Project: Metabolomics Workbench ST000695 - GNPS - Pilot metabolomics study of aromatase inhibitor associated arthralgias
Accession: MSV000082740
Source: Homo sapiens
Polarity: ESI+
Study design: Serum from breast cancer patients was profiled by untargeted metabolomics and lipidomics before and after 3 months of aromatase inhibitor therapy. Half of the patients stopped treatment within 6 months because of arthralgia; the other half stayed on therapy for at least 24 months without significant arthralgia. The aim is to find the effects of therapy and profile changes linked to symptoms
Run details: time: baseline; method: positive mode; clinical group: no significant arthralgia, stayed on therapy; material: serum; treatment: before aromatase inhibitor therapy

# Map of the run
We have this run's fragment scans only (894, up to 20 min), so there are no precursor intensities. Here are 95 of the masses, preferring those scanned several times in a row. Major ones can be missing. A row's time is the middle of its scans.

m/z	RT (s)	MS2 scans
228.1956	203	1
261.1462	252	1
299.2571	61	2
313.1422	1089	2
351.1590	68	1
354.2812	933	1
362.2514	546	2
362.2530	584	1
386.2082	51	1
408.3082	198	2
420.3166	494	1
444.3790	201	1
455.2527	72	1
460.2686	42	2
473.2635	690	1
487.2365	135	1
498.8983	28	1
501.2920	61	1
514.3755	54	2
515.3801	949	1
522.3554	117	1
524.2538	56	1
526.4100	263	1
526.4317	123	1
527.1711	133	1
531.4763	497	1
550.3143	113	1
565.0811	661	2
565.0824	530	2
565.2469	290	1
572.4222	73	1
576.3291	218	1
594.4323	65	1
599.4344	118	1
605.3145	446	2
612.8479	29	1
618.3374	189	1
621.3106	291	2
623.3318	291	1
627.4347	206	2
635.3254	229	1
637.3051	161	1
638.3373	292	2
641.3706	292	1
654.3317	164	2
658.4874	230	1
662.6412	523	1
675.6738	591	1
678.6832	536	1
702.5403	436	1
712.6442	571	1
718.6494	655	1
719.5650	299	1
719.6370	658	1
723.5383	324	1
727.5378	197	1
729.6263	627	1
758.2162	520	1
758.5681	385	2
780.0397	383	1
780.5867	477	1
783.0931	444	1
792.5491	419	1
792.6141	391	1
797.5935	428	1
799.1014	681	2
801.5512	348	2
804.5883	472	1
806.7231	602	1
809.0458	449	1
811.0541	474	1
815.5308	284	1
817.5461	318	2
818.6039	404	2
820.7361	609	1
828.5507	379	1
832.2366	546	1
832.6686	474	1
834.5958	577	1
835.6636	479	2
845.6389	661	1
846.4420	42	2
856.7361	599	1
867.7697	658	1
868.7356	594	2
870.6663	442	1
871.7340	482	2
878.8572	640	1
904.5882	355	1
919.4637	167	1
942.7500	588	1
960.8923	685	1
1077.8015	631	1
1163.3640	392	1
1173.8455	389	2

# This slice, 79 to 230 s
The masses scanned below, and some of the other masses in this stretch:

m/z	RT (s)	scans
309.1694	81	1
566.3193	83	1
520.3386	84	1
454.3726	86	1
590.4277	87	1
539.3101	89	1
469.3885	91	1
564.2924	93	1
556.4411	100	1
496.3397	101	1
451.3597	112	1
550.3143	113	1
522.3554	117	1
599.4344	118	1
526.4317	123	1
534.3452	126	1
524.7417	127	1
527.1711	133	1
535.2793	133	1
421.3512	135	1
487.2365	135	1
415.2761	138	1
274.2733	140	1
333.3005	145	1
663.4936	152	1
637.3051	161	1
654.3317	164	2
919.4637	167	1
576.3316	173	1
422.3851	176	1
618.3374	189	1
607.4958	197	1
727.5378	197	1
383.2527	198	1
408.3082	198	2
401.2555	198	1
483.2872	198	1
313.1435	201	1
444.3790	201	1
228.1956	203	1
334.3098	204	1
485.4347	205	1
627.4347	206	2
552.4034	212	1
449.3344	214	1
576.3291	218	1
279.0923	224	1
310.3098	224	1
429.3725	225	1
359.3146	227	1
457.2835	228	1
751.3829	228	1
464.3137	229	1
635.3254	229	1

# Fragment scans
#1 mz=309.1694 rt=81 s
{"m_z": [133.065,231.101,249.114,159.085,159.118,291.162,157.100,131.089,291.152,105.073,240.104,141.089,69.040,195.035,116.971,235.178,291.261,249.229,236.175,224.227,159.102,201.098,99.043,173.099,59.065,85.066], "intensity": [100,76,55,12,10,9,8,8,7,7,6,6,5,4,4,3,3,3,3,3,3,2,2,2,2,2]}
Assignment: Ion formula probably C17H25O5+. A better scan would help confirm this.
Peak formulas, by exact mass:
133.065 = C9H9O+
231.101 = C14H15O3+
249.114 = C14H17O4+ loss of C3H8O

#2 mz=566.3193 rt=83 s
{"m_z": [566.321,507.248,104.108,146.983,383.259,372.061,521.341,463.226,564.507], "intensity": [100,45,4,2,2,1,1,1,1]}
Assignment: Probably LPC 20:4, C28H50NO7P, as [M+Na]+.
Peak formulas, by exact mass:
104.108 = C5H14NO+
146.983 = C2H5NaO4P+
507.248 = C25H41NaO7P+ loss of C3H9N
566.321 = C28H50NNaO7P+ precursor

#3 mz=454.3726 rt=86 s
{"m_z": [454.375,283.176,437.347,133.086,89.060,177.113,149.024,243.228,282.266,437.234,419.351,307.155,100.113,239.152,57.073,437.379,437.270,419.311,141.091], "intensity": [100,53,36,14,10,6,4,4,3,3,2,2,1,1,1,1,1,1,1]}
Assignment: [M+NH4]+ of C23H48O7; a weak lead is CCCCCCCCCCCOCCOCCOCCOCCOCCOCCO or something close to it. Likely class: Organooxygen compounds.
Chance of each structure for C23H48O7 [M+NH4]+:
CCCCCCCCCCCOCCOCCOCCOCCOCCOCCO 0.39
CCCCCCCCCC(C)OCCOCCOCCOCCOCCOCCO (in silico) 0.03
other 0.58
Peak formulas, by exact mass:
89.060 = C4H9O2+
133.086 = C6H13O3+
177.113 = C8H17O4+
283.176 = C12H27O7+
437.347 = C23H49O7+ loss of NH3
454.375 = C23H52NO7+ precursor

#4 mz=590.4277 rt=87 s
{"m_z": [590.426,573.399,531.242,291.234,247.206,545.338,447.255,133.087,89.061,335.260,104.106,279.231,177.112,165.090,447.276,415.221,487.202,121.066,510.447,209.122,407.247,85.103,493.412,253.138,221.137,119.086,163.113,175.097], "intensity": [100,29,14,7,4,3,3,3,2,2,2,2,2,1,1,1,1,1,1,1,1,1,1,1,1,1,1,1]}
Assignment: [M+NH4]+ of C31H56O9; a weak lead is CCCCCCCCCc1ccc(OCCOCCOCCOCCOCCOCCOCCOCCO)cc1 or something close to it.
Chance of each structure for C31H56O9 [M+NH4]+:
CCCCCCCCCc1ccc(OCCOCCOCCOCCOCCOCCOCCOCCO)cc1 0.43
CCCCCCC(C)(C)c1ccc(OCCOCCOCCOCCOCCOCCOCCOCCO)cc1 0.11
CCCCC(CCCC)c1ccc(OCCOCCOCCOCCOCCOCCOCCOCCO)cc1 0.04
CCC(C)CCC(CC)c1ccc(OCCOCCOCCOCCOCCOCCOCCOCCO)cc1 0.04
other 0.38
Peak formulas, by exact mass:
247.206 = C17H27O+
279.231 = C18H31O2+
291.234 = C19H31O2+
573.399 = C31H57O9+ loss of NH3
590.426 = C31H60NO9+ precursor

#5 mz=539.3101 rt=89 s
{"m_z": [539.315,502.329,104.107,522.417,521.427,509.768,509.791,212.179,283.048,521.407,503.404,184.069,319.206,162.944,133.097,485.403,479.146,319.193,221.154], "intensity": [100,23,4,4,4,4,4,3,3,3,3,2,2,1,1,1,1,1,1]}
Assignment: Low-mass fragments fit 133.097 C5H13N2O2+, 104.107 C5H14NO+. No confident formula. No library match.

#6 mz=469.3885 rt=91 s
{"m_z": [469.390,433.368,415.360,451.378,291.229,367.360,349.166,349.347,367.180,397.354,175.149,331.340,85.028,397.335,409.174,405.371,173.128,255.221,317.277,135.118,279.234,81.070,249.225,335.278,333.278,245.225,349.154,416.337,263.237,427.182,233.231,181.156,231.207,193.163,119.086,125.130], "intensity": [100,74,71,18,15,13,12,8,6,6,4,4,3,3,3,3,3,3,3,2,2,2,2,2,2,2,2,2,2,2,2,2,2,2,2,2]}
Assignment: Ion C28H53O5+, likely [M+H]+ of C28H52O5; structure open.
Peak formulas, by exact mass:
85.028 = C4H5O2+
175.149 = C13H19+
349.347 = C24H45O+
367.360 = C24H47O2+
397.335 = C24H45O4+ loss of C4H8O
415.360 = C28H47O2+ loss of 3 H2O
433.368 = C28H49O3+ loss of 2 H2O
451.378 = C28H51O4+ loss of H2O
469.390 = C28H53O5+ precursor

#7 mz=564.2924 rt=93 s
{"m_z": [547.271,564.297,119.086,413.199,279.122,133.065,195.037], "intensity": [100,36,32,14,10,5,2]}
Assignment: Ion formula probably C33H42NO7+.
Peak formulas, by exact mass:
119.086 = C9H11+
133.065 = C9H9O+
279.122 = C15H19O5+
547.271 = C33H39O7+ loss of NH3
564.297 = C33H42NO7+ precursor

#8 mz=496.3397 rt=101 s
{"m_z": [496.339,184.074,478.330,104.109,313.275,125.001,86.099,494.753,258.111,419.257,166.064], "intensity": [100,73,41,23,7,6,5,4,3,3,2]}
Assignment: C24H50NO7P, seen as [M+H]+: LPC 16:0.
Peak formulas, by exact mass:
184.074 = C5H15NO4P+
258.111 = C8H21NO6P+
313.275 = C19H37O3+
478.330 = C24H49NO6P+ loss of H2O
496.339 = C24H51NO7P+ precursor

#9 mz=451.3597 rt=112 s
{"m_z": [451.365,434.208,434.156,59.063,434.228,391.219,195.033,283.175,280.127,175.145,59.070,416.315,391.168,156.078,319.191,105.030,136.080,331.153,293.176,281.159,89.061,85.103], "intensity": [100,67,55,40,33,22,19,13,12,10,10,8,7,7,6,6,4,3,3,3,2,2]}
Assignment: Ion formula probably C24H51O7+. This ion alone may not settle the call.

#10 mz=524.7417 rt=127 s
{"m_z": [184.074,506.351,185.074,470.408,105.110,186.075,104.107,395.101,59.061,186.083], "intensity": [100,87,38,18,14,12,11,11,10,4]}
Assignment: Low-mass fragments fit 104.107 C5H14NO+, 59.061 C2H7N2+. No confident formula. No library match.

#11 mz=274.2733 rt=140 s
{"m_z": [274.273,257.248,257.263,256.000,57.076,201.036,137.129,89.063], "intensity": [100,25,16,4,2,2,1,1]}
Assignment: The ion is C16H36NO2+.
Peak formulas, by exact mass:
257.248 = C16H33O2+ loss of NH3
274.273 = C16H36NO2+ precursor

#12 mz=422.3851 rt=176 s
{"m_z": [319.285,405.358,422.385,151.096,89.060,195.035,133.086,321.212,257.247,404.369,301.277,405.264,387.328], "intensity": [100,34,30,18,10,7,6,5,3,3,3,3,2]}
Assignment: Ion C23H52NO5+, likely [M+NH4]+ of C23H48O5; structure open.
Peak formulas, by exact mass:
151.096 = C6H15O4+
319.285 = C18H39O4+
405.358 = C23H49O5+ loss of NH3
422.385 = C23H52NO5+ precursor

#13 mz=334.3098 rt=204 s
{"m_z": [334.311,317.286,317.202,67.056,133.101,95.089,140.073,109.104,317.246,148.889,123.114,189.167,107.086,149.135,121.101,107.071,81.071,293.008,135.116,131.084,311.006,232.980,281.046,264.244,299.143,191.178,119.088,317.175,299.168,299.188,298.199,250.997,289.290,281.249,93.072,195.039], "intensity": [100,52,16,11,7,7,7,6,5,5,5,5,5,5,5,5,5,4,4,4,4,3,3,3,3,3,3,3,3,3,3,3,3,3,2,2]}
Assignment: The ion is C22H40NO+.
Peak formulas, by exact mass:
81.071 = C6H9+
107.086 = C8H11+
121.101 = C9H13+
133.101 = C10H13+
135.116 = C10H15+
289.290 = C21H37+ loss of CH3NO
317.286 = C22H37O+ loss of NH3
334.311 = C22H40NO+ precursor

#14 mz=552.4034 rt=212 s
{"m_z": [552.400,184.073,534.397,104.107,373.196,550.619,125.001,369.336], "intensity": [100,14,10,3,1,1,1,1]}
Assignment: LPC 20:0, C28H58NO7P, [M+H]+; lysophosphatidylcholine by its class-specific fragments.
Peak formulas, by exact mass:
104.107 = C5H14NO+
125.001 = C2H6O4P+
184.073 = C5H15NO4P+
369.336 = C23H45O3+
552.400 = C28H59NO7P+ precursor

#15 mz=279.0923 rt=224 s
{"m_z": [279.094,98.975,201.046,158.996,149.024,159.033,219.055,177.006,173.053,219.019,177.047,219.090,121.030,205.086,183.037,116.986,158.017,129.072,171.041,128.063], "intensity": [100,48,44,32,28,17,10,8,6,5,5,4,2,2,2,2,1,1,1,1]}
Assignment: The ion is C18H16OP+.

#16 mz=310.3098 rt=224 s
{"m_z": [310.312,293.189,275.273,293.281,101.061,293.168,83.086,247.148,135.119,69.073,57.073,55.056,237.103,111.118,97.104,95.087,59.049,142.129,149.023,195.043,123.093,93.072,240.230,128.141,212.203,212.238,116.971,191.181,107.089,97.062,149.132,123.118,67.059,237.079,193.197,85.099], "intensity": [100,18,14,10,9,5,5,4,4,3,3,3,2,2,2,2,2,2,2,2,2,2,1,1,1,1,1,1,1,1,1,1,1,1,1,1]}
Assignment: The ion is C20H40NO+. A better scan would help confirm this.

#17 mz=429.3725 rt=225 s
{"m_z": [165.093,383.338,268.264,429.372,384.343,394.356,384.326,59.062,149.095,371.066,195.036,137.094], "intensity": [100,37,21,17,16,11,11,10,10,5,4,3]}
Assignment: Ion formula probably C29H49O2+. A better scan would help confirm this.

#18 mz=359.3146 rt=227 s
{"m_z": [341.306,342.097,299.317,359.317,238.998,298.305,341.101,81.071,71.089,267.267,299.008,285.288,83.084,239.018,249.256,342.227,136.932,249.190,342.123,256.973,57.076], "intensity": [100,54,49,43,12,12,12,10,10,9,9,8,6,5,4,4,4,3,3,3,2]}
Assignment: Ion formula probably C21H43O4+. A better scan would help confirm this.

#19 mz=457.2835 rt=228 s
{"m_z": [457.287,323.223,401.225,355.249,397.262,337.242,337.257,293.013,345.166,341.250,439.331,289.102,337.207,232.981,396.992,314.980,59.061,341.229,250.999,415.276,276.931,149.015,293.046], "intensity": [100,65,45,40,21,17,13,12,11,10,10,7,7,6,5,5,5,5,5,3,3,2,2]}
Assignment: Ion formula probably C28H42O3P+. A better scan would help confirm this.

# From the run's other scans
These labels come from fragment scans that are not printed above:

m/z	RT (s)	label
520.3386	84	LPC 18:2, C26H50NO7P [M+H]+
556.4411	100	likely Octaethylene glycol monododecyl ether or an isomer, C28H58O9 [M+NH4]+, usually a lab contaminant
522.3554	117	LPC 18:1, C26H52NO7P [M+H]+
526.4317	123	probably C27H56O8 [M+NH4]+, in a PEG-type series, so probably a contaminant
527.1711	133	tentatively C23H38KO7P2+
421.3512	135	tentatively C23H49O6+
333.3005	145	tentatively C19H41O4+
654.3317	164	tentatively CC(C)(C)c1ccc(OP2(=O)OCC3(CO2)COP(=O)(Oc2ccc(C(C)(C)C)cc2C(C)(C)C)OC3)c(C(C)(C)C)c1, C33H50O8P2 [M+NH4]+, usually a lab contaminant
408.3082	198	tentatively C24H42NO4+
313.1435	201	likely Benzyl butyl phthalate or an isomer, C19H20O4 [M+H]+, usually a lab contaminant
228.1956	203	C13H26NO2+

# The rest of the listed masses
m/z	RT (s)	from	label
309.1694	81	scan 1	tentatively C17H25O5+
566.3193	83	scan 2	likely LPC 20:4, C28H50NO7P [M+Na]+
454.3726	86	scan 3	tentatively CCCCCCCCCCCOCCOCCOCCOCCOCCOCCO or an isomer, C23H48O7 [M+NH4]+, usually a lab contaminant
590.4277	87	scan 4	tentatively CCCCCCCCCc1ccc(OCCOCCOCCOCCOCCOCCOCCOCCO)cc1 or an isomer, C31H56O9 [M+NH4]+, usually a lab contaminant
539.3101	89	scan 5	unknown
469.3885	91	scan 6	probably C28H52O5 [M+H]+
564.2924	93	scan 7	tentatively C33H42NO7+
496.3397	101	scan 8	putatively LPC 16:0, C24H50NO7P [M+H]+
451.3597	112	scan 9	tentatively C24H51O7+
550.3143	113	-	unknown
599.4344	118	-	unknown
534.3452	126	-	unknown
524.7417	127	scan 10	unknown
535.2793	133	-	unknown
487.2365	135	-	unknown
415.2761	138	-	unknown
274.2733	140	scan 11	C16H36NO2+
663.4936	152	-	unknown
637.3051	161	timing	probably [M+H]+ of the molecule that gives 654.3317 (C33H50O8P2), usually a lab contaminant
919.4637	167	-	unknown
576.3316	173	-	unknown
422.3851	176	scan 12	probably C23H48O5 [M+NH4]+
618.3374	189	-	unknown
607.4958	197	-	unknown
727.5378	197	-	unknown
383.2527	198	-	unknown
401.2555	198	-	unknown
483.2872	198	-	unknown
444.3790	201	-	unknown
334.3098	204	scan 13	C22H40NO+
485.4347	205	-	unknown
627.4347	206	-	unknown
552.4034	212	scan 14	LPC 20:0, C28H58NO7P [M+H]+
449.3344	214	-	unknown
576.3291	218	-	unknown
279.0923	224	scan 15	probably C18H16OP+
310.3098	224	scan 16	probably C20H40NO+
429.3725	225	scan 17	tentatively C29H49O2+
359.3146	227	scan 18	tentatively C21H43O4+
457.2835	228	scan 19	tentatively C28H42O3P+
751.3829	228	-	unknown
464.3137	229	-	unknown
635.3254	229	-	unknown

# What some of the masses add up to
- At 164 s, 2 masses probably come from one molecule, tentatively CC(C)(C)c1ccc(OP2(=O)OCC3(CO2)COP(=O)(Oc2ccc(C(C)(C)C)cc2C(C)(C)C)OC3)c(C(C)(C)C)c1 (C33H50O8P2), usually a lab contaminant: 654.3317 [M+NH4]+ and 637.3051 [M+H]+.